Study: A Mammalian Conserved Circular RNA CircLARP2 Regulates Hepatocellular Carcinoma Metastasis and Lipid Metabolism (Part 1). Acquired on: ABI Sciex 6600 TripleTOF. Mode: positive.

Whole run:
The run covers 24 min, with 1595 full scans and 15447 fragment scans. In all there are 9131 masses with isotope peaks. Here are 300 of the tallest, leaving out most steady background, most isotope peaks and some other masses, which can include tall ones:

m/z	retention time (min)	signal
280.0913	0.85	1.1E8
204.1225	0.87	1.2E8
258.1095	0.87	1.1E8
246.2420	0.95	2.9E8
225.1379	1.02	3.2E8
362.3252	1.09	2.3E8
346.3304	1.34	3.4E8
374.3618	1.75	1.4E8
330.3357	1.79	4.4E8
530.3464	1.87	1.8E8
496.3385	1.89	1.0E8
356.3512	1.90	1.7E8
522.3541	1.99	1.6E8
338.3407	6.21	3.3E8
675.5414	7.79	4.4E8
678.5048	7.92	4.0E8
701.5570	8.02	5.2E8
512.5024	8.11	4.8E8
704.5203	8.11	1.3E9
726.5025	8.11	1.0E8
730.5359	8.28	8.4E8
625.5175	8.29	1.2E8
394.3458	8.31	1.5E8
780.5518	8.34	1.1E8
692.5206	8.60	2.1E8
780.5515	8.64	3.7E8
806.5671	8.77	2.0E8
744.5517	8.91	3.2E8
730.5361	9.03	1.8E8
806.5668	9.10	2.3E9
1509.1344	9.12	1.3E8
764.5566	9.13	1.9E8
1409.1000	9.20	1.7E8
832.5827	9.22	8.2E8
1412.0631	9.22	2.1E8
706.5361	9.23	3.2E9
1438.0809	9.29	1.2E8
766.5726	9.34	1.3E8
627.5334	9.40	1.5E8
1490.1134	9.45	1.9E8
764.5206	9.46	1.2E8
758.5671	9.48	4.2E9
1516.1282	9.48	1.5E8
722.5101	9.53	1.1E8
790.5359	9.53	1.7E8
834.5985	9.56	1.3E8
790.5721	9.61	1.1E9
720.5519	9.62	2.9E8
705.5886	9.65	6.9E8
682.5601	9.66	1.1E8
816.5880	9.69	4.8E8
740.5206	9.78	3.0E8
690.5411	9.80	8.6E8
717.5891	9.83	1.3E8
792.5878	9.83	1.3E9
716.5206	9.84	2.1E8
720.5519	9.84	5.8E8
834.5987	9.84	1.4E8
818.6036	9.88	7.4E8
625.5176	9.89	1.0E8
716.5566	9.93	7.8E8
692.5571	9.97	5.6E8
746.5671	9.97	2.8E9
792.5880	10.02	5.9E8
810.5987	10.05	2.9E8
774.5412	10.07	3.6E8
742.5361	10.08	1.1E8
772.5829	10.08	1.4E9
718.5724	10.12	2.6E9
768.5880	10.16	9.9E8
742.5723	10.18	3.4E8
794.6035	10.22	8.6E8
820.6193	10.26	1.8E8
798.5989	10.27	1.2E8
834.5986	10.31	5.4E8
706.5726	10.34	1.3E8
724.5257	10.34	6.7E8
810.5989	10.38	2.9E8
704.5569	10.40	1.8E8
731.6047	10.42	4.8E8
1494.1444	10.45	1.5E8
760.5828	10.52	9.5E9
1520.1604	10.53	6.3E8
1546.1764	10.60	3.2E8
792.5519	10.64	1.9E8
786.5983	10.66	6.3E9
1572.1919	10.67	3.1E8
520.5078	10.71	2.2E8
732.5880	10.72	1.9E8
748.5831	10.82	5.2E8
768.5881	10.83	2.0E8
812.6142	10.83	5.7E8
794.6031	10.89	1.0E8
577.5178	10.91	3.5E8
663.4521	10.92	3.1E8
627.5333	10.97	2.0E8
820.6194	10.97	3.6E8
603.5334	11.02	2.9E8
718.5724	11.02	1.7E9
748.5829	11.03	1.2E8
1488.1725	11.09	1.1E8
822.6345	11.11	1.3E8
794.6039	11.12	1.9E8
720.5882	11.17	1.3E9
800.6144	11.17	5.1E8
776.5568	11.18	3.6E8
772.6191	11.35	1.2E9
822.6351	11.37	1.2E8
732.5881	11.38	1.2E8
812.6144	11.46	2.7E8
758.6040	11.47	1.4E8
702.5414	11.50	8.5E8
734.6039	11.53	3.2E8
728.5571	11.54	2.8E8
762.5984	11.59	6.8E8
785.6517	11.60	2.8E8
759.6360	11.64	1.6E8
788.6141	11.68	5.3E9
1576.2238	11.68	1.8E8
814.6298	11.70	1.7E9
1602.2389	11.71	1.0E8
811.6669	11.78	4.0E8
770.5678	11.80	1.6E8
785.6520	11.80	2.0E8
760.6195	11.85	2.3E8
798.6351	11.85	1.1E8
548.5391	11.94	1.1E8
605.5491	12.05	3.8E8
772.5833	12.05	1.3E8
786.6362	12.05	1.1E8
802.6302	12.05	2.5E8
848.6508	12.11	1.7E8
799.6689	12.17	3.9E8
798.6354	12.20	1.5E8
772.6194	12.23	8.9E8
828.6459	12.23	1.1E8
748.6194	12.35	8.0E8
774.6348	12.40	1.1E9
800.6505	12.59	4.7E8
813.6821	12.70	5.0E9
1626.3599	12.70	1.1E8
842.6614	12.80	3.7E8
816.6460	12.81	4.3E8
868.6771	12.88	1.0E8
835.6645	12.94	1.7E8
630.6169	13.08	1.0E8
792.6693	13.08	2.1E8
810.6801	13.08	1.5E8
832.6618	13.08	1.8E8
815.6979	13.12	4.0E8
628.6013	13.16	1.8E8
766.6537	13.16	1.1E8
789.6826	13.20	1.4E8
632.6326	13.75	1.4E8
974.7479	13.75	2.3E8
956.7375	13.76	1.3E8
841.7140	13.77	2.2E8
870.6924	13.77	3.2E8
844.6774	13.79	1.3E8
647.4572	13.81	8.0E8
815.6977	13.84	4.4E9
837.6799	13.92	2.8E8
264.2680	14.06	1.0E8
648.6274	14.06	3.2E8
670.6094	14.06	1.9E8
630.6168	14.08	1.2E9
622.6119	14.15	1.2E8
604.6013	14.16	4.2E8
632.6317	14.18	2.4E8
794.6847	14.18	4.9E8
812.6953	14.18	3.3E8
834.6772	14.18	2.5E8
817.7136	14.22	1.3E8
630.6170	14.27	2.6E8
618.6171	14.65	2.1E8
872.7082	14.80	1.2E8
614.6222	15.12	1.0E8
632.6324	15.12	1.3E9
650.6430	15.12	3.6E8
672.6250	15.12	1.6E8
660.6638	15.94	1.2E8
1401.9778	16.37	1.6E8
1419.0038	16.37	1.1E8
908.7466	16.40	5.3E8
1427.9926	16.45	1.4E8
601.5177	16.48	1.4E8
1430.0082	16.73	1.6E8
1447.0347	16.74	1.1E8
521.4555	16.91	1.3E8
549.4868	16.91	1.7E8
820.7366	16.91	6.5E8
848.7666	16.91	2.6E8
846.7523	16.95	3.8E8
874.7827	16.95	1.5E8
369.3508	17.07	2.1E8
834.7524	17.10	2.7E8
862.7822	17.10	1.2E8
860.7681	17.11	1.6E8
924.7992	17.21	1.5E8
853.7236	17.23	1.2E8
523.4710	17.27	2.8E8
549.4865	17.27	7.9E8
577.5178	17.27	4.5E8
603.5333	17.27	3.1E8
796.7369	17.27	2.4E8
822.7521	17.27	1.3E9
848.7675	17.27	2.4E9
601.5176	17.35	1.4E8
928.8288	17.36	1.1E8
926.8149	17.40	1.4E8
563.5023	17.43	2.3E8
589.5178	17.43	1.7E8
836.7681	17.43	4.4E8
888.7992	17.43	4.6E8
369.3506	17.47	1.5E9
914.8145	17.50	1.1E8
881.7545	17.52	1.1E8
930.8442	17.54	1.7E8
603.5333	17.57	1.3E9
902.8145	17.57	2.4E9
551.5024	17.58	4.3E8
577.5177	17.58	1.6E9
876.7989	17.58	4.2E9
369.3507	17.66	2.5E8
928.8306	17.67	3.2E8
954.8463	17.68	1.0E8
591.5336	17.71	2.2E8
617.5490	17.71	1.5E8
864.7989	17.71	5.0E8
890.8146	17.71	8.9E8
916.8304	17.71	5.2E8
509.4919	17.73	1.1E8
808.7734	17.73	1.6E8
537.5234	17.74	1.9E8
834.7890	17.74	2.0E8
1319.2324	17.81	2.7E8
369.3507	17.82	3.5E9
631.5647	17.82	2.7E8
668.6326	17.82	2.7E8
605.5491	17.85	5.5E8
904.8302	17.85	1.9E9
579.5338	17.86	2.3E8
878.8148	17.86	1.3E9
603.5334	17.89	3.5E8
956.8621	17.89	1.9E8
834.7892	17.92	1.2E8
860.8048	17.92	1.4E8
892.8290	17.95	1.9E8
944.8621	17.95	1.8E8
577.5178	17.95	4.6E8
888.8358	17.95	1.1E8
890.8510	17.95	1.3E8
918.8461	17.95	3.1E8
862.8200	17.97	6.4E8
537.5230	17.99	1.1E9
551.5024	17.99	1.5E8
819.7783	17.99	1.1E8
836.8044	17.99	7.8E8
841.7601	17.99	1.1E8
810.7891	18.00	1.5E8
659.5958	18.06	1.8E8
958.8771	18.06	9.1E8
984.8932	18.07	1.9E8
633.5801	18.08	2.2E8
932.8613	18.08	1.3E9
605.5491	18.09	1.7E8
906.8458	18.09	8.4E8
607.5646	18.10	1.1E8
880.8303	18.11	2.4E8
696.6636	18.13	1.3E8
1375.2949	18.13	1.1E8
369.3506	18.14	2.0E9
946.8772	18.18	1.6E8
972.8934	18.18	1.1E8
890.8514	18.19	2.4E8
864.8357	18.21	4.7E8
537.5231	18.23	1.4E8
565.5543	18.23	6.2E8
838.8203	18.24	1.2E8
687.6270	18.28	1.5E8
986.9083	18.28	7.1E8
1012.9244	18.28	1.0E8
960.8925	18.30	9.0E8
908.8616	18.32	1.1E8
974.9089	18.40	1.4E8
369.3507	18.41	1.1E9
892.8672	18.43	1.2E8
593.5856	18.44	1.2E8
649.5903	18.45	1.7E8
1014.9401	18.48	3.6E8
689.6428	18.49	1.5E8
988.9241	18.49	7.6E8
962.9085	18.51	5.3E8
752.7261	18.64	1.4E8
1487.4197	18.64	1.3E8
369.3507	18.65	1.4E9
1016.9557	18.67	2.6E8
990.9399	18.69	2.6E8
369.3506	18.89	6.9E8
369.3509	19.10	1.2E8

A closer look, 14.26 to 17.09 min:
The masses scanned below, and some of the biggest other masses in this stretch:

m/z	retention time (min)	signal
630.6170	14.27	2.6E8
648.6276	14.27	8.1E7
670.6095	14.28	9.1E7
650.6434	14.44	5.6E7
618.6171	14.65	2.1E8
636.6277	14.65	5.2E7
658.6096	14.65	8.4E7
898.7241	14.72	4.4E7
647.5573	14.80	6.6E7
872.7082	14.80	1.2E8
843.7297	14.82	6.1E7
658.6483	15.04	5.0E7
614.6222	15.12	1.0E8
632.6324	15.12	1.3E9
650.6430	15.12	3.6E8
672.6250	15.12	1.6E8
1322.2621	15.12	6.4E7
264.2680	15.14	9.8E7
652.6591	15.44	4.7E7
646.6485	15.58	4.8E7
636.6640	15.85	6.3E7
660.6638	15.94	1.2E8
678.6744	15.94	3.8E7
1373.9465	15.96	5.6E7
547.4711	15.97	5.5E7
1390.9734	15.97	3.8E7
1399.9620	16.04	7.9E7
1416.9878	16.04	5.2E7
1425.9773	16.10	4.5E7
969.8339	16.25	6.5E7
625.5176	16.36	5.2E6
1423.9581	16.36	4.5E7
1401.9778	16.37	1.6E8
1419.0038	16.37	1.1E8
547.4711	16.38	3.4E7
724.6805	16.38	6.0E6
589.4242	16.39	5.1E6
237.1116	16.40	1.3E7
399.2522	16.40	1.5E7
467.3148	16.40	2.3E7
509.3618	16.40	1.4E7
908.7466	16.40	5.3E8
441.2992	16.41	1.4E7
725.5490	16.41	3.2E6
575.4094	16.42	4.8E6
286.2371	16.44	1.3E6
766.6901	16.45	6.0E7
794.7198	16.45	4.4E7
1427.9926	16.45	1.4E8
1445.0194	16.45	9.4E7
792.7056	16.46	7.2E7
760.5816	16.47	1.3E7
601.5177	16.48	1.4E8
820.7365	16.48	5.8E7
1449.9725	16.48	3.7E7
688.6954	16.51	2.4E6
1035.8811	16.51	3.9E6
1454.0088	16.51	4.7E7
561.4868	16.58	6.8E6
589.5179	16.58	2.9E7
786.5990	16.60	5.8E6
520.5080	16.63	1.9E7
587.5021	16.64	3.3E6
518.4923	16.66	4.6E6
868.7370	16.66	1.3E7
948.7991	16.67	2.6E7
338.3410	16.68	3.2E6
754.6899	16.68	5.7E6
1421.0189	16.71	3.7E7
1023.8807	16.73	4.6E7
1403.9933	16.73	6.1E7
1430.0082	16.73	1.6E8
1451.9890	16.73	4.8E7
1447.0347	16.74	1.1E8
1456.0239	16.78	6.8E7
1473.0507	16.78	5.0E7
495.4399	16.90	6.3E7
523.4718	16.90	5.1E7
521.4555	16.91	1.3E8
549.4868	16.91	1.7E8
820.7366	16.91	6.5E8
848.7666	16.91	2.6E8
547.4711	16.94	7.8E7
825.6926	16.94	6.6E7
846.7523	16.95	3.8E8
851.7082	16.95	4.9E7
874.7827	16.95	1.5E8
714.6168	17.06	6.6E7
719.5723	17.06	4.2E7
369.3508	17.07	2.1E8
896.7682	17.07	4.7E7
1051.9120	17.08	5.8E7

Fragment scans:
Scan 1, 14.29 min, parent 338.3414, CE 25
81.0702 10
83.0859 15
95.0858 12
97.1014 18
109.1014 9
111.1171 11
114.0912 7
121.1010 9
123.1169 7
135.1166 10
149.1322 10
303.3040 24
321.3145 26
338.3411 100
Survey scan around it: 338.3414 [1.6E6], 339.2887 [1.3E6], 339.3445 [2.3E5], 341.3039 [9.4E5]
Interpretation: Likely formula C22H43NO ([M+H]+, ion C22H44NO+). Class: Fatty Acyls.
Peak formulas, by exact mass: m/z 338.3411 C22H44NO+ (precursor); m/z 321.3145 C22H41O+ (NH3 lost); m/z 303.3040 C22H39+ (H2O + NH3 lost); m/z 149.1322 C11H17+; m/z 135.1166 C10H15+; m/z 123.1169 C9H15+; m/z 121.1010 C9H13+; m/z 114.0912 C6H12NO+; m/z 111.1171 C8H15+; m/z 109.1014 C8H13+; m/z 97.1014 C7H13+; m/z 95.0858 C7H11+; m/z 83.0859 C6H11+; m/z 81.0702 C6H9+

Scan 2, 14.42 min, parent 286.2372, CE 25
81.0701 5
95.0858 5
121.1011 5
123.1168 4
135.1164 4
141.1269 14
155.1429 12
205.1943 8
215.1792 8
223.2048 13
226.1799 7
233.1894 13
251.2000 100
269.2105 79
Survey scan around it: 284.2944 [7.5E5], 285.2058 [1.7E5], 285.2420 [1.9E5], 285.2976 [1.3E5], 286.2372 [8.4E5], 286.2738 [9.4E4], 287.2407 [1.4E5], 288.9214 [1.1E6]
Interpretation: Likely formula C16H28O3 ([M+NH4]+, ion C16H32NO3+).
Peak formulas, by exact mass: m/z 269.2105 C16H29O3+ (NH3 lost); m/z 251.2000 C16H27O2+ (H2O + NH3 lost); m/z 233.1894 C16H25O+ (2 H2O + NH3 lost); m/z 226.1799 C13H24NO2+ (C3H8O lost); m/z 223.2048 C15H27O+ (CH5NO2 lost); m/z 215.1792 C16H23+; m/z 205.1943 C15H25+; m/z 155.1429 C10H19O+ (C6H13NO2 lost); m/z 141.1269 C9H17O+ (C7H15NO2 lost); m/z 121.1011 C9H13+; m/z 95.0858 C7H11+ (C9H21NO3 lost); m/z 81.0701 C6H9+

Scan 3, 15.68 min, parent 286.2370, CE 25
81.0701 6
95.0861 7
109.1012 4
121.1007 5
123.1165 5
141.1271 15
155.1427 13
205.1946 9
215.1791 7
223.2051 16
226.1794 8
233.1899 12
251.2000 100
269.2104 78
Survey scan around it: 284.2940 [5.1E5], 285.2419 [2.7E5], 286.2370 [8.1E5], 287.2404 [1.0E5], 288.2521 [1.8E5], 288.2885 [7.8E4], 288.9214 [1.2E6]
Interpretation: Likely formula C16H28O3 ([M+NH4]+, ion C16H32NO3+).
Peak formulas, by exact mass: m/z 269.2104 C16H29O3+ (NH3 lost); m/z 251.2000 C16H27O2+ (H2O + NH3 lost); m/z 233.1899 C16H25O+ (2 H2O + NH3 lost); m/z 226.1794 C13H24NO2+ (C3H8O lost); m/z 223.2051 C15H27O+ (CH5NO2 lost); m/z 215.1791 C16H23+; m/z 205.1946 C15H25+; m/z 155.1427 C10H19O+ (C6H13NO2 lost); m/z 141.1271 C9H17O+ (C7H15NO2 lost); m/z 123.1165 C9H15+ (C7H17NO3 lost); m/z 121.1007 C9H13+; m/z 109.1012 C8H13+ (C8H19NO3 lost); m/z 95.0861 C7H11+ (C9H21NO3 lost); m/z 81.0701 C6H9+

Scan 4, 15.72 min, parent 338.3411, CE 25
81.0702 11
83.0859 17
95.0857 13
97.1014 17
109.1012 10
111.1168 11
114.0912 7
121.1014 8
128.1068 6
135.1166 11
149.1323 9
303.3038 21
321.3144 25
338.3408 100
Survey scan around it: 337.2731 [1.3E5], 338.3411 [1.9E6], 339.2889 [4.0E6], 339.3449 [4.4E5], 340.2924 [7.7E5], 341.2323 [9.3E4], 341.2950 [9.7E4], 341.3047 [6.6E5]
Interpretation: Likely formula C22H43NO ([M+H]+, ion C22H44NO+).
Peak formulas, by exact mass: m/z 338.3408 C22H44NO+ (precursor); m/z 321.3144 C22H41O+ (NH3 lost); m/z 303.3038 C22H39+ (H2O + NH3 lost); m/z 149.1323 C11H17+; m/z 135.1166 C10H15+; m/z 128.1068 C7H14NO+; m/z 121.1014 C9H13+; m/z 114.0912 C6H12NO+; m/z 111.1168 C8H15+; m/z 109.1012 C8H13+; m/z 97.1014 C7H13+; m/z 95.0857 C7H11+; m/z 83.0859 C6H11+; m/z 81.0702 C6H9+

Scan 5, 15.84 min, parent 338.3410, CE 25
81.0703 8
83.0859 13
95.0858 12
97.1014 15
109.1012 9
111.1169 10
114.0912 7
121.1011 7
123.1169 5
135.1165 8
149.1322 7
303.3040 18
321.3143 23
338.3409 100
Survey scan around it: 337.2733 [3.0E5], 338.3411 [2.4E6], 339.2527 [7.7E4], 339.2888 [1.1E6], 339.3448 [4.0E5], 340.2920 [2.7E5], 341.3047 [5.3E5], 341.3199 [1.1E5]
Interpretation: The ion is C22H44NO+.
Peak formulas, by exact mass: m/z 338.3409 C22H44NO+ (precursor); m/z 303.3040 C22H39+ (H2O + NH3 lost); m/z 149.1322 C11H17+; m/z 135.1165 C10H15+; m/z 123.1169 C9H15+; m/z 121.1011 C9H13+; m/z 114.0912 C6H12NO+; m/z 111.1169 C8H15+; m/z 109.1012 C8H13+; m/z 97.1014 C7H13+; m/z 95.0858 C7H11+; m/z 83.0859 C6H11+; m/z 81.0703 C6H9+

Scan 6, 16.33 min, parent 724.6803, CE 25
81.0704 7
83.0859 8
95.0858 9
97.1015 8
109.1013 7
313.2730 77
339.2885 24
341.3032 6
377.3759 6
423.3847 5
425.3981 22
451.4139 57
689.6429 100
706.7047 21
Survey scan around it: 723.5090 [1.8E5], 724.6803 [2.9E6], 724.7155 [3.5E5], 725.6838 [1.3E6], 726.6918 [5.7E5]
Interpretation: Level 3: DG 42:1 | C45H86O5 | [M+NH4]+. Only the total of carbons and double bonds is known.
Peak formulas, by exact mass: m/z 689.6429 C45H85O4+ (H2O + NH3 lost); m/z 451.4139 C29H55O3+; m/z 425.3981 C27H53O3+; m/z 423.3847 C27H51O3+; m/z 339.2885 C21H39O3+; m/z 313.2730 C19H37O3+; m/z 109.1013 C8H13+; m/z 97.1015 C7H13+; m/z 95.0858 C7H11+; m/z 83.0859 C6H11+; m/z 81.0704 C6H9+

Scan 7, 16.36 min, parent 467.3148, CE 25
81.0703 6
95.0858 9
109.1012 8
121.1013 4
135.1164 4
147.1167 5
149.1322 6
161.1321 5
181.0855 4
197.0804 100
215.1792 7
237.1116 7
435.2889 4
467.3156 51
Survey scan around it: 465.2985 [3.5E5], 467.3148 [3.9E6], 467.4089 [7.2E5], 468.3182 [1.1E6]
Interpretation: The ion is C30H43O4+.
Peak formulas, by exact mass: m/z 467.3156 C30H43O4+ (precursor); m/z 435.2889 C29H39O3+ (CH4O lost); m/z 237.1116 C13H17O4+; m/z 215.1792 C16H23+; m/z 197.0804 C10H13O4+; m/z 181.0855 C10H13O3+; m/z 161.1321 C12H17+; m/z 149.1322 C11H17+; m/z 147.1167 C11H15+; m/z 121.1013 C9H13+; m/z 109.1012 C8H13+; m/z 95.0858 C7H11+; m/z 81.0703 C6H9+

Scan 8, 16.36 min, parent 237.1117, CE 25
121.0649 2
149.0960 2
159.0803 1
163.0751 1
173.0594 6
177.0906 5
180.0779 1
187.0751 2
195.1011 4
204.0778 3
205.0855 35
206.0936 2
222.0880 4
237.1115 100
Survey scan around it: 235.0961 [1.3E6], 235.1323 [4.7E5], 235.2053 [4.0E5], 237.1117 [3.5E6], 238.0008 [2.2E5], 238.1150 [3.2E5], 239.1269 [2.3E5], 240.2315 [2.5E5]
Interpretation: The ion is C13H17O4+.
Peak formulas, by exact mass: m/z 237.1115 C13H17O4+ (precursor); m/z 222.0880 C12H14O4+•; m/z 205.0855 C12H13O3+ (CH4O lost); m/z 195.1011 C11H15O3+ (C2H2O lost); m/z 187.0751 C12H11O2+; m/z 177.0906 C11H13O2+ (C2H4O2 lost); m/z 173.0594 C11H9O2+; m/z 159.0803 C11H11O+ (C2H6O3 lost); m/z 149.0960 C10H13O+ (C3H4O3 lost); m/z 121.0649 C8H9O+ (C5H8O3 lost)

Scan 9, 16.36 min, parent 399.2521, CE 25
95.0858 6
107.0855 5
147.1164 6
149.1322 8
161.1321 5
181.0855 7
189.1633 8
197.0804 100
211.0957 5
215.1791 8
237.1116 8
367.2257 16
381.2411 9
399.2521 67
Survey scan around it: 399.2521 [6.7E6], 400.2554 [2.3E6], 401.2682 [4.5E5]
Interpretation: The ion is C25H35O4+.
Peak formulas, by exact mass: m/z 399.2521 C25H35O4+ (precursor); m/z 237.1116 C13H17O4+ (C12H18 lost); m/z 215.1791 C16H23+ (C9H12O4 lost); m/z 211.0957 C11H15O4+ (C14H20 lost); m/z 197.0804 C10H13O4+; m/z 189.1633 C14H21+; m/z 181.0855 C10H13O3+; m/z 161.1321 C12H17+; m/z 149.1322 C11H17+; m/z 147.1164 C11H15+; m/z 107.0855 C8H11+; m/z 95.0858 C7H11+

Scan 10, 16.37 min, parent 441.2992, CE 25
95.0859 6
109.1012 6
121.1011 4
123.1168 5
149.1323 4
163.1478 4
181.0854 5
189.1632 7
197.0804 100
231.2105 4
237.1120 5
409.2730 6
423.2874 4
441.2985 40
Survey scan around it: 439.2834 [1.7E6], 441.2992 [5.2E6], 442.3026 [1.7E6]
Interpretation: Tentative composition C28H41O4+.
Peak formulas, by exact mass: m/z 441.2985 C28H41O4+ (precursor); m/z 409.2730 C27H37O3+ (CH4O lost); m/z 237.1120 C13H17O4+; m/z 231.2105 C17H27+; m/z 197.0804 C10H13O4+; m/z 189.1632 C14H21+; m/z 181.0854 C10H13O3+; m/z 163.1478 C12H19+; m/z 149.1323 C11H17+; m/z 123.1168 C9H15+; m/z 121.1011 C9H13+; m/z 109.1012 C8H13+; m/z 95.0859 C7H11+

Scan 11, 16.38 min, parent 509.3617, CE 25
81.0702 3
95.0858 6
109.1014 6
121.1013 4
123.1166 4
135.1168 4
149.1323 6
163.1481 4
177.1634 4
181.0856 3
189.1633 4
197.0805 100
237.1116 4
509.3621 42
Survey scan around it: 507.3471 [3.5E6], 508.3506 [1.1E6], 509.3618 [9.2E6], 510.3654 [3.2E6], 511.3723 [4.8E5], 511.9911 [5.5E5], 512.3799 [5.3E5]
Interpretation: Tentative composition C33H49O4+.
Peak formulas, by exact mass: m/z 509.3621 C33H49O4+ (precursor); m/z 237.1116 C13H17O4+; m/z 197.0805 C10H13O4+; m/z 189.1633 C14H21+; m/z 177.1634 C13H21+; m/z 149.1323 C11H17+; m/z 109.1014 C8H13+; m/z 95.0858 C7H11+

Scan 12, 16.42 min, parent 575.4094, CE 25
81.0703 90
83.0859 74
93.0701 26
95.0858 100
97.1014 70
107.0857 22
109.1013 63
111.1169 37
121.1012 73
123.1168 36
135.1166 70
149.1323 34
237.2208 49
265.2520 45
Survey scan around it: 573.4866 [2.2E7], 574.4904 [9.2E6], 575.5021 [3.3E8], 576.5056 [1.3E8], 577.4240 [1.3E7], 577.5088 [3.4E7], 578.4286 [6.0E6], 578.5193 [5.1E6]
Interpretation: Fragments with one fitting formula: 149.1323 C11H17+, 135.1166 C10H15+, 123.1168 C9H15+, 121.1012 C9H13+, 111.1169 C8H15+, 109.1013 C8H13+, 107.0857 C8H11+, 97.1014 C7H13+, 95.0858 C7H11+, 93.0701 C7H9+, 83.0859 C6H11+, 81.0703 C6H9+. Ranked ion formulas (unconfirmed): C38H55O4+ 0.39. The spectrum may be mixed.

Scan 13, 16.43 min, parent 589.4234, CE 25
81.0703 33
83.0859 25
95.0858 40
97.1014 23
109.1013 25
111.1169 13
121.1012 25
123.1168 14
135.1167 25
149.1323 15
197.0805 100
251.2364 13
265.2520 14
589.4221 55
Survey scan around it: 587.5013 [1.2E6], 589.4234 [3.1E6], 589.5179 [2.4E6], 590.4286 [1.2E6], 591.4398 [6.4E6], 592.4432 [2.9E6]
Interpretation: Ranked ion formulas (unconfirmed): C39H57O4+ 0.84. If C39H57O4+: peaks explained: 265.2520 C18H33O+, 251.2364 C17H31O+, 197.0805 C10H13O4+, 149.1323 C11H17+, 135.1167 C10H15+, 123.1168 C9H15+, 121.1012 C9H13+, 111.1169 C8H15+, 109.1013 C8H13+, 97.1014 C7H13+, 95.0858 C7H11+, 83.0859 C6H11+, 81.0703 C6H9+.

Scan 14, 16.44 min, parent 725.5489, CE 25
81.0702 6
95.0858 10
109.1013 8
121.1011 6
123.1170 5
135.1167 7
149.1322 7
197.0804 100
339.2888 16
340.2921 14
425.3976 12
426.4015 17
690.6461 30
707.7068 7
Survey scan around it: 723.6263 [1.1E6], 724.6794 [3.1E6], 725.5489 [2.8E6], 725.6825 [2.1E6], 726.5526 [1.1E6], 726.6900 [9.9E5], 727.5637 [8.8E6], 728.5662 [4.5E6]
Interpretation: Fragments with one fitting formula: 149.1322 C11H17+, 135.1167 C10H15+, 121.1011 C9H13+, 109.1013 C8H13+, 95.0858 C7H11+, 81.0702 C6H9+.

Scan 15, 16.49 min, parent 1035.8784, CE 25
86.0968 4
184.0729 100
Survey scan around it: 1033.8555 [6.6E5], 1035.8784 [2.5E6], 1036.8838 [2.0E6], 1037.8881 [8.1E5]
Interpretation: Tentative composition C62H120N2O7P+.
Peak formulas, by exact mass: m/z 184.0729 C5H15NO4P+; m/z 86.0968 C5H12N+

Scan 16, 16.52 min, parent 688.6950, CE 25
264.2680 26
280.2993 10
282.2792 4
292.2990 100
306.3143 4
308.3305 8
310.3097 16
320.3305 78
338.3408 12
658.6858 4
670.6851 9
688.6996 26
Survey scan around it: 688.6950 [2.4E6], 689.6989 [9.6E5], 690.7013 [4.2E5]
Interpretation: The ion is C46H90NO2+.
Peak formulas, by exact mass: m/z 688.6996 C46H90NO2+ (precursor); m/z 670.6851 C46H88NO+ (H2O lost); m/z 320.3305 C22H42N+; m/z 310.3097 C20H40NO+; m/z 308.3305 C21H42N+; m/z 280.2993 C19H38N+; m/z 264.2680 C18H34N+

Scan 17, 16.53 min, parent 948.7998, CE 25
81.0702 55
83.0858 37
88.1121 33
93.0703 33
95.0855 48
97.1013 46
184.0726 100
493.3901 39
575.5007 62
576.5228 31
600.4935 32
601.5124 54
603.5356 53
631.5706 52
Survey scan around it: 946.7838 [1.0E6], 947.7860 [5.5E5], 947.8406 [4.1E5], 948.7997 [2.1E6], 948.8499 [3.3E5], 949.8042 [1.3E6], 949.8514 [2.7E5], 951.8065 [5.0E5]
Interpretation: Fragments with one fitting formula: 97.1013 C7H13+, 95.0855 C7H11+, 93.0703 C7H9+, 88.1121 C5H14N+, 83.0858 C6H11+, 81.0702 C6H9+.

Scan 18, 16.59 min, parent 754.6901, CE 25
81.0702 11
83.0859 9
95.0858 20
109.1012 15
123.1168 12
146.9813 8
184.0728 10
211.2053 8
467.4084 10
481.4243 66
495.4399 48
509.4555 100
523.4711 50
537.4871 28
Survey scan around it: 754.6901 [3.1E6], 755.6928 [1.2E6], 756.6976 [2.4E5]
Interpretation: Lipid: TG 43:0 (C46H88O6, [M+NH4]+). Sum composition; the individual chains are not resolved.
Peak formulas, by exact mass: m/z 537.4871 C34H65O4+; m/z 523.4711 C33H63O4+; m/z 509.4555 C32H61O4+; m/z 495.4399 C31H59O4+; m/z 481.4243 C30H57O4+; m/z 467.4084 C29H55O4+; m/z 211.2053 C14H27O+; m/z 123.1168 C9H15+; m/z 109.1012 C8H13+; m/z 95.0858 C7H11+; m/z 83.0859 C6H11+; m/z 81.0702 C6H9+

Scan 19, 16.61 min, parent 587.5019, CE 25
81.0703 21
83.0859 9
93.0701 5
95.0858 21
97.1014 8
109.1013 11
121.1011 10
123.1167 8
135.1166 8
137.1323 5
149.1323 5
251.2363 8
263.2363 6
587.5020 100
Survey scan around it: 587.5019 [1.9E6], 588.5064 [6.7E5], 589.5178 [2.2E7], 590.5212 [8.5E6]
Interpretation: The ion is C38H67O4+.
Peak formulas, by exact mass: m/z 587.5020 C38H67O4+ (precursor); m/z 263.2363 C18H31O+; m/z 251.2363 C17H31O+; m/z 149.1323 C11H17+; m/z 137.1323 C10H17+; m/z 135.1166 C10H15+; m/z 123.1167 C9H15+; m/z 121.1011 C9H13+; m/z 109.1013 C8H13+; m/z 97.1014 C7H13+; m/z 95.0858 C7H11+; m/z 93.0701 C7H9+; m/z 83.0859 C6H11+; m/z 81.0703 C6H9+

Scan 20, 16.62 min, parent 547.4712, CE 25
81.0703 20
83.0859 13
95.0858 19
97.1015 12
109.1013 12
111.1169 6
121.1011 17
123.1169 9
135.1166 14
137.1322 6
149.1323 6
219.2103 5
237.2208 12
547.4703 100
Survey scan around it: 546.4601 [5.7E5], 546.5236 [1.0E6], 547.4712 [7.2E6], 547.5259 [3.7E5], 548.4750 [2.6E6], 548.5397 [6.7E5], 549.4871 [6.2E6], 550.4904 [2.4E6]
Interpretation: The ion is C35H63O4+.
Peak formulas, by exact mass: m/z 547.4703 C35H63O4+ (precursor); m/z 237.2208 C16H29O+; m/z 219.2103 C16H27+; m/z 149.1323 C11H17+; m/z 137.1322 C10H17+; m/z 135.1166 C10H15+; m/z 123.1169 C9H15+; m/z 121.1011 C9H13+; m/z 111.1169 C8H15+; m/z 109.1013 C8H13+; m/z 97.1015 C7H13+; m/z 95.0858 C7H11+; m/z 83.0859 C6H11+; m/z 81.0703 C6H9+

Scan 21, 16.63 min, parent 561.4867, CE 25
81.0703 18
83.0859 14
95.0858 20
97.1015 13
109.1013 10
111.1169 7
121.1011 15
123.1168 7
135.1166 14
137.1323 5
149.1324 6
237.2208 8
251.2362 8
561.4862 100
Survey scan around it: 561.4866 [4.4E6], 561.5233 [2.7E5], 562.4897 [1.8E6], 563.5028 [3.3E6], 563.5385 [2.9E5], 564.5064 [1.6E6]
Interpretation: The ion is C36H65O4+.
Peak formulas, by exact mass: m/z 561.4862 C36H65O4+ (precursor); m/z 251.2362 C17H31O+; m/z 237.2208 C16H29O+; m/z 149.1324 C11H17+; m/z 137.1323 C10H17+; m/z 135.1166 C10H15+; m/z 123.1168 C9H15+; m/z 121.1011 C9H13+; m/z 111.1169 C8H15+; m/z 109.1013 C8H13+; m/z 97.1015 C7H13+; m/z 95.0858 C7H11+; m/z 83.0859 C6H11+; m/z 81.0703 C6H9+

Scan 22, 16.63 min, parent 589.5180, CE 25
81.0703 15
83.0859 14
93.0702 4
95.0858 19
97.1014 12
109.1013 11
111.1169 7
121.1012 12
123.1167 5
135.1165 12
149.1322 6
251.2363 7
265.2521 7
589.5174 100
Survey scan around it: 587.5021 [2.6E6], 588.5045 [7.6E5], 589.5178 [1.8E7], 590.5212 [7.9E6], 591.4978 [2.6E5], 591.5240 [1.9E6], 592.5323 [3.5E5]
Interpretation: The ion is C38H69O4+.
Peak formulas, by exact mass: m/z 589.5174 C38H69O4+ (precursor); m/z 265.2521 C18H33O+; m/z 251.2363 C17H31O+; m/z 149.1322 C11H17+; m/z 135.1165 C10H15+; m/z 123.1167 C9H15+; m/z 121.1012 C9H13+; m/z 111.1169 C8H15+; m/z 109.1013 C8H13+; m/z 97.1014 C7H13+; m/z 95.0858 C7H11+; m/z 93.0702 C7H9+; m/z 83.0859 C6H11+; m/z 81.0703 C6H9+

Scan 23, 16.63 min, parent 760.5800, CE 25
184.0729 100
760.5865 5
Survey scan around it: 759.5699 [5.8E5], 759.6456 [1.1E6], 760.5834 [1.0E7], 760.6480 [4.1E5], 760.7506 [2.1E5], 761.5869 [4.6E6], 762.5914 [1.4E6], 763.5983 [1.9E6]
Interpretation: Likely formula C42H82NO8P ([M+H]+, ion C42H83NO8P+).
Peak formulas, by exact mass: m/z 760.5865 C42H83NO8P+ (precursor); m/z 184.0729 C5H15NO4P+

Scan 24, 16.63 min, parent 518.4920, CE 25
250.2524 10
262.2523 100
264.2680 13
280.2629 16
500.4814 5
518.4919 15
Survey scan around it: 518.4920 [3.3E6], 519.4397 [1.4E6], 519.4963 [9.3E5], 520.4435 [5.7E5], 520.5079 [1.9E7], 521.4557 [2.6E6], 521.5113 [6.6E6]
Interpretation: The ion is C34H64NO2+.
Peak formulas, by exact mass: m/z 518.4919 C34H64NO2+ (precursor); m/z 500.4814 C34H62NO+ (H2O lost); m/z 280.2629 C18H34NO+; m/z 264.2680 C18H34N+; m/z 262.2523 C18H32N+; m/z 250.2524 C17H32N+

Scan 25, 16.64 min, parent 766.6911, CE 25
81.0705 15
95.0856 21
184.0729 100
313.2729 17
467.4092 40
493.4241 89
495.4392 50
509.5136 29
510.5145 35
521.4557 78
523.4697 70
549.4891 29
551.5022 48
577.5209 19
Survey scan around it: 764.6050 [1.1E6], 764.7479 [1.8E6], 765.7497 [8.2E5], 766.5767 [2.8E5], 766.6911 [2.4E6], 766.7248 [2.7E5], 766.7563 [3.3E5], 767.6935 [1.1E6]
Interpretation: Formula only (level 4): ion C47H92NO6+; adduct uncertain.
Peak formulas, by exact mass: m/z 577.5209 C37H69O4+ (C10H23NO2 lost); m/z 551.5022 C35H67O4+; m/z 549.4891 C35H65O4+; m/z 521.4557 C33H61O4+; m/z 493.4241 C31H57O4+; m/z 467.4092 C29H55O4+; m/z 313.2729 C19H37O3+; m/z 95.0856 C7H11+; m/z 81.0705 C6H9+

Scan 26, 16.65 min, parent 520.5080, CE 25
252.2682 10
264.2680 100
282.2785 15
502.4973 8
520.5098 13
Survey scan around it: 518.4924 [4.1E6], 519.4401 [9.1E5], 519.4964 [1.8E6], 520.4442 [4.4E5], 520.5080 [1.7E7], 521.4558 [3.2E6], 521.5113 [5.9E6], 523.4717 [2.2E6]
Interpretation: Cer 18:1;O2/16:0, C34H67NO3, [M+H-H2O]+; ceramide by its class-specific fragments. Double-bond positions are not determined.
Peak formulas, by exact mass: m/z 520.5098 C34H66NO2+ (precursor); m/z 502.4973 C34H64NO+ (H2O lost); m/z 282.2785 C18H36NO+; m/z 264.2680 C18H34N+; m/z 252.2682 C17H34N+

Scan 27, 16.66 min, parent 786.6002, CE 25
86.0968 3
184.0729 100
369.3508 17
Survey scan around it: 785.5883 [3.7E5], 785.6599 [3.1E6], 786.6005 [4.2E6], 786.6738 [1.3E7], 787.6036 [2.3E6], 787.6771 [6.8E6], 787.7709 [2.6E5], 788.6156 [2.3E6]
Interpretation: The ion is C44H85NO8P+.
Peak formulas, by exact mass: m/z 369.3508 C27H45+; m/z 184.0729 C5H15NO4P+

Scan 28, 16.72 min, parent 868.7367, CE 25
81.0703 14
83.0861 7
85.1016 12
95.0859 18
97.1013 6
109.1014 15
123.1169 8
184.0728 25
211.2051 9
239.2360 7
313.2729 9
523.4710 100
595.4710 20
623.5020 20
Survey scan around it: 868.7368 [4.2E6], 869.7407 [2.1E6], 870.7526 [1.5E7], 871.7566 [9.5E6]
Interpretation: Likely formula C55H94O6 ([M+NH4]+, ion C55H98NO6+).
Peak formulas, by exact mass: m/z 623.5020 C41H67O4+; m/z 595.4710 C39H63O4+; m/z 523.4710 C33H63O4+; m/z 211.2051 C14H27O+; m/z 123.1169 C9H15+; m/z 109.1014 C8H13+; m/z 97.1013 C7H13+; m/z 95.0859 C7H11+; m/z 85.1016 C6H13+; m/z 83.0861 C6H11+; m/z 81.0703 C6H9+

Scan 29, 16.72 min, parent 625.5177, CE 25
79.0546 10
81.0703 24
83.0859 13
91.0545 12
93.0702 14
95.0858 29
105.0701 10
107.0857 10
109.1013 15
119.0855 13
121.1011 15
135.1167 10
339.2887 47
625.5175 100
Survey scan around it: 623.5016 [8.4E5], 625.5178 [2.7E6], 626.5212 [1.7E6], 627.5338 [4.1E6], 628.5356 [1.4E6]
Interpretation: The ion is C41H69O4+.
Peak formulas, by exact mass: m/z 625.5175 C41H69O4+ (precursor); m/z 339.2887 C21H39O3+; m/z 135.1167 C10H15+; m/z 121.1011 C9H13+; m/z 119.0855 C9H11+; m/z 109.1013 C8H13+; m/z 107.0857 C8H11+; m/z 105.0701 C8H9+; m/z 95.0858 C7H11+; m/z 93.0702 C7H9+; m/z 91.0545 C7H7+; m/z 83.0859 C6H11+; m/z 81.0703 C6H9+; m/z 79.0546 C6H7+

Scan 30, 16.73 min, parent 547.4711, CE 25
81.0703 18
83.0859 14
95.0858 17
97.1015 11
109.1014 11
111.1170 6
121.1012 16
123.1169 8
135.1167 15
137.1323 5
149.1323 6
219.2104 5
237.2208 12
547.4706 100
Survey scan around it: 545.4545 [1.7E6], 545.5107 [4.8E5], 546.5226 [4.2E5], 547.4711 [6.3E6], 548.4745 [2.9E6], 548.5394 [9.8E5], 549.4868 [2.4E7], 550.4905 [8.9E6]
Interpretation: The ion is C35H63O4+.
Peak formulas, by exact mass: m/z 547.4706 C35H63O4+ (precursor); m/z 237.2208 C16H29O+; m/z 219.2104 C16H27+; m/z 149.1323 C11H17+; m/z 137.1323 C10H17+; m/z 135.1167 C10H15+; m/z 123.1169 C9H15+; m/z 121.1012 C9H13+; m/z 111.1170 C8H15+; m/z 109.1014 C8H13+; m/z 97.1015 C7H13+; m/z 95.0858 C7H11+; m/z 83.0859 C6H11+; m/z 81.0703 C6H9+

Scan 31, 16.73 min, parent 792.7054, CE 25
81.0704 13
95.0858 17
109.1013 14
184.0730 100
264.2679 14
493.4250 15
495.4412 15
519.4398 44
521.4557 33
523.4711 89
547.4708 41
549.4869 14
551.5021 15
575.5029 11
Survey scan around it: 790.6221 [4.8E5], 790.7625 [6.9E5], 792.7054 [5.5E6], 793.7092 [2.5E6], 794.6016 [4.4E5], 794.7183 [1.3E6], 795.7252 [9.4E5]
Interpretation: Lipid: TG 46:2 (C49H90O6, [M+NH4]+). Sum composition; the individual chains are not resolved.
Peak formulas, by exact mass: m/z 575.5029 C37H67O4+; m/z 551.5021 C35H67O4+; m/z 549.4869 C35H65O4+; m/z 547.4708 C35H63O4+; m/z 523.4711 C33H63O4+; m/z 521.4557 C33H61O4+; m/z 519.4398 C33H59O4+; m/z 495.4412 C31H59O4+; m/z 493.4250 C31H57O4+; m/z 264.2679 C18H34N+; m/z 109.1013 C8H13+; m/z 95.0858 C7H11+; m/z 81.0704 C6H9+

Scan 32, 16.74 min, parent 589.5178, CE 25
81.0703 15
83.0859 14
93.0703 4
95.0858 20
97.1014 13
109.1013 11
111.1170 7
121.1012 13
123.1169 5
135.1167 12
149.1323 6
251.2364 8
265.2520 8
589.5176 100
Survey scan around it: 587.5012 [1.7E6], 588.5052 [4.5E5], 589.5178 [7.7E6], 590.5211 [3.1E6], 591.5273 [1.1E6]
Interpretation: The ion is C38H69O4+.
Peak formulas, by exact mass: m/z 589.5176 C38H69O4+ (precursor); m/z 265.2520 C18H33O+; m/z 251.2364 C17H31O+; m/z 149.1323 C11H17+; m/z 135.1167 C10H15+; m/z 123.1169 C9H15+; m/z 121.1012 C9H13+; m/z 111.1170 C8H15+; m/z 109.1013 C8H13+; m/z 97.1014 C7H13+; m/z 95.0858 C7H11+; m/z 93.0703 C7H9+; m/z 83.0859 C6H11+; m/z 81.0703 C6H9+

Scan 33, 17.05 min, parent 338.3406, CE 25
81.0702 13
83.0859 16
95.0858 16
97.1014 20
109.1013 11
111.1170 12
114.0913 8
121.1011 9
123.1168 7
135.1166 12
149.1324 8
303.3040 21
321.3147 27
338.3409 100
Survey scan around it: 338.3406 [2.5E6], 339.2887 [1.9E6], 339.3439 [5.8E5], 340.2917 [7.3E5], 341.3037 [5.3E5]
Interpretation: Likely formula C22H43NO ([M+H]+, ion C22H44NO+).
Peak formulas, by exact mass: m/z 338.3409 C22H44NO+ (precursor); m/z 321.3147 C22H41O+ (NH3 lost); m/z 303.3040 C22H39+ (H2O + NH3 lost); m/z 149.1324 C11H17+; m/z 135.1166 C10H15+; m/z 123.1168 C9H15+; m/z 121.1011 C9H13+; m/z 114.0913 C6H12NO+; m/z 111.1170 C8H15+; m/z 109.1013 C8H13+; m/z 97.1014 C7H13+; m/z 95.0858 C7H11+; m/z 83.0859 C6H11+; m/z 81.0702 C6H9+

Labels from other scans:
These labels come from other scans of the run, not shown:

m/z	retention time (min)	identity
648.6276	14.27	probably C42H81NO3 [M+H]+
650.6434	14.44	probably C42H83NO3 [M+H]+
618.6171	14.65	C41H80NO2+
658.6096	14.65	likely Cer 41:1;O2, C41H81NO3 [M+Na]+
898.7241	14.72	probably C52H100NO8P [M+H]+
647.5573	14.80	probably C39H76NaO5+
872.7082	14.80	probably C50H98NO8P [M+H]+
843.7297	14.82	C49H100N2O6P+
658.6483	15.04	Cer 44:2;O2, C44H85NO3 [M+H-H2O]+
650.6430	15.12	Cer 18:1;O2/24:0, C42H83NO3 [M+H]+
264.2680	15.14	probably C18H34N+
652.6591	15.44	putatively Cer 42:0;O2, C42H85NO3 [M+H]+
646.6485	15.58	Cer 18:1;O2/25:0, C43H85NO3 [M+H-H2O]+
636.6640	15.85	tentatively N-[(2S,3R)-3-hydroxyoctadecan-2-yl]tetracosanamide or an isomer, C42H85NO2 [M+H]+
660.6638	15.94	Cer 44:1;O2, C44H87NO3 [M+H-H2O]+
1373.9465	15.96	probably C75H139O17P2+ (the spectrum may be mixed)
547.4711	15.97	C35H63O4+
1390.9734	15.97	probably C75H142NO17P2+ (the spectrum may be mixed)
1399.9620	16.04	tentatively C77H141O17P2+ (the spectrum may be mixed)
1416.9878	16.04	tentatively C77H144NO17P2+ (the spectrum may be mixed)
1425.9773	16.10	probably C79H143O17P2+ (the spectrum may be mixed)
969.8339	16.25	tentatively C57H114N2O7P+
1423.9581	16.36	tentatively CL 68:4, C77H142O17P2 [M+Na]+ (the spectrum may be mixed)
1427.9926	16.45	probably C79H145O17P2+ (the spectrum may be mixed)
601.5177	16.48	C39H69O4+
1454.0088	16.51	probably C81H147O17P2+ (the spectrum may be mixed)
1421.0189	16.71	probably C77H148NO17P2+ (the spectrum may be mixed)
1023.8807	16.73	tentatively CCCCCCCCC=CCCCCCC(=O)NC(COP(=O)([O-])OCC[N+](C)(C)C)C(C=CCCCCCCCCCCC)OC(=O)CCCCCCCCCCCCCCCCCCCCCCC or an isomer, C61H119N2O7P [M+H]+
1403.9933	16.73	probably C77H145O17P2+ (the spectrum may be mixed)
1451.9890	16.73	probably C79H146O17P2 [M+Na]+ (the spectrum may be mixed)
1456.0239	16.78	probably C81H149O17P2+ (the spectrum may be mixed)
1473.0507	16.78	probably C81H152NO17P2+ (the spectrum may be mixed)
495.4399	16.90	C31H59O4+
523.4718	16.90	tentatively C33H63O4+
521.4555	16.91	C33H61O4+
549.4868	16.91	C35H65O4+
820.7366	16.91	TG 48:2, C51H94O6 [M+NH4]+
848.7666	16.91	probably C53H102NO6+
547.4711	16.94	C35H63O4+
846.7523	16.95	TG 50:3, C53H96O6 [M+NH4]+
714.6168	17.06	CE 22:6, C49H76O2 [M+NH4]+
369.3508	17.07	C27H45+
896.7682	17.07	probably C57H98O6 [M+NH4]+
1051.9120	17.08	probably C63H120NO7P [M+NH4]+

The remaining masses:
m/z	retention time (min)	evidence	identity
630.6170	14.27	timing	probably [M+H-H2O]+ of the molecule that gives 648.6276 (C42H81NO3)
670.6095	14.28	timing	probably [M+Na]+ of the molecule that gives 648.6276 (C42H81NO3)
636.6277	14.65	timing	probably [M+H]+ of the molecule that gives 658.6096 (likely Cer 41:1;O2)
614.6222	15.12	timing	probably [M+H-2H2O]+ of the molecule that gives 650.6430 (Cer 18:1;O2/24:0)
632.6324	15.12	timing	probably [M+H-H2O]+ of the molecule that gives 650.6430 (Cer 18:1;O2/24:0)
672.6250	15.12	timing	probably [M+Na]+ of the molecule that gives 650.6430 (Cer 18:1;O2/24:0)
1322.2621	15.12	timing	probably [2M+Na]+ of the molecule that gives 650.6430 (Cer 18:1;O2/24:0)
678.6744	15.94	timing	probably [M+H]+ of the molecule that gives 660.6638 (Cer 44:1;O2)
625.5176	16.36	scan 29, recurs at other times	C41H69O4+ (perhaps background, or a peak's tail)
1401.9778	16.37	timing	probably [M+H]+ of the molecule that gives 1423.9581 (tentatively CL 68:4)
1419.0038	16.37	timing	probably [M+NH4]+ of the molecule that gives 1423.9581 (tentatively CL 68:4)
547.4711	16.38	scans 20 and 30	C35H63O4+
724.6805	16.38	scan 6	DG 42:1, C45H86O5 [M+NH4]+
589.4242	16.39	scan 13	unknown
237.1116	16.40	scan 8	C13H17O4+
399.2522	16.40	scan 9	C25H35O4+
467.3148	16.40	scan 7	C30H43O4+
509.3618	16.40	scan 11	tentatively C33H49O4+
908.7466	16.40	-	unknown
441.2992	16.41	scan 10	tentatively C28H41O4+
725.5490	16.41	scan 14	unknown
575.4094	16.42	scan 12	unknown
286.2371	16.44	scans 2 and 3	probably C16H28O3 [M+NH4]+
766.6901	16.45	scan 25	C47H92NO6+
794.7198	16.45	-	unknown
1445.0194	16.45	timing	probably [M+NH4]+ of the molecule that gives 1427.9926 (C79H144O17P2)
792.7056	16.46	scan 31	TG 46:2, C49H90O6 [M+NH4]+
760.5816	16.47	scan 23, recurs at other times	probably C42H82NO8P [M+H]+ (perhaps background, or a peak's tail)
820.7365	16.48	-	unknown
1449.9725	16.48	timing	probably [M+Na]+ of the molecule that gives 1427.9926 (C79H144O17P2)
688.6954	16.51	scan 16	C46H90NO2+
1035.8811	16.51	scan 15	tentatively C62H120N2O7P+
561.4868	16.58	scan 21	C36H65O4+
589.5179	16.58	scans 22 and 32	C38H69O4+
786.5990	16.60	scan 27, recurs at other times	C44H85NO8P+ (perhaps background, or a peak's tail)
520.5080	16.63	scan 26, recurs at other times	Cer 18:1;O2/16:0, C34H67NO3 [M+H-H2O]+ (perhaps background, or a peak's tail)
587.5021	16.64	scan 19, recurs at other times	C38H67O4+ (perhaps background, or a peak's tail)
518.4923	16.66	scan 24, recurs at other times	C34H64NO2+ (perhaps background, or a peak's tail)
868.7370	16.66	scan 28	probably C55H94O6 [M+NH4]+
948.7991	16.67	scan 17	unknown
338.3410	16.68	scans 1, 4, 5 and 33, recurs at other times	probably C22H43NO [M+H]+ (perhaps background, or a peak's tail)
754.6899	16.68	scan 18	TG 43:0, C46H88O6 [M+NH4]+
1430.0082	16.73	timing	probably [M+H]+ of the molecule that gives 1451.9890 (C79H146O17P2)
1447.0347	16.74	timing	probably [M+NH4]+ of the molecule that gives 1451.9890 (C79H146O17P2)
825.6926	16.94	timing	probably [M+Na]+ of the molecule that gives 820.7366 (TG 48:2)
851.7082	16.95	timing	probably [M+Na]+ of the molecule that gives 846.7523 (TG 50:3)
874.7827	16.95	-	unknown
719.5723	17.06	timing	probably [M+Na]+ of the molecule that gives 714.6168 (CE 22:6)

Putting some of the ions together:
- At 14.27 min, 3 masses probably come from one molecule, C42H81NO3: 648.6276 [M+H]+, 670.6095 [M+Na]+ and 630.6170 [M+H-H2O]+.
- At 14.65 min, 2 masses probably come from one molecule, likely Cer 41:1;O2 (C41H81NO3): 658.6096 [M+Na]+ and 636.6277 [M+H]+.
- At 15.12 min, 5 masses probably come from one molecule, Cer 18:1;O2/24:0 (C42H83NO3): 650.6430 [M+H]+, 672.6250 [M+Na]+, 632.6324 [M+H-H2O]+, 614.6222 [M+H-2H2O]+ and 1322.2621 [2M+Na]+.
- At 15.94 min, 2 masses probably come from one molecule, Cer 44:1;O2 (C44H87NO3): 660.6638 [M+H-H2O]+ and 678.6744 [M+H]+.
- At 16.36 min, 3 masses probably come from one molecule, tentatively CL 68:4 (C77H142O17P2): 1423.9581 [M+Na]+, 1401.9778 [M+H]+ and 1419.0038 [M+NH4]+.
- At 16.45 min, 3 masses probably come from one molecule, C79H144O17P2: 1427.9926 [M+H]+, 1449.9725 [M+Na]+ and 1445.0194 [M+NH4]+.
- At 16.73 min, 3 masses probably come from one molecule, C79H146O17P2: 1451.9890 [M+Na]+, 1430.0082 [M+H]+ and 1447.0347 [M+NH4]+.
- At 16.91 min, 2 masses probably come from one molecule, TG 48:2 (C51H94O6): 820.7366 [M+NH4]+ and 825.6926 [M+Na]+.
- At 16.95 min, 2 masses probably come from one molecule, TG 50:3 (C53H96O6): 846.7523 [M+NH4]+ and 851.7082 [M+Na]+.
- At 17.06 min, 2 masses probably come from one molecule, CE 22:6 (C49H76O2): 714.6168 [M+NH4]+ and 719.5723 [M+Na]+.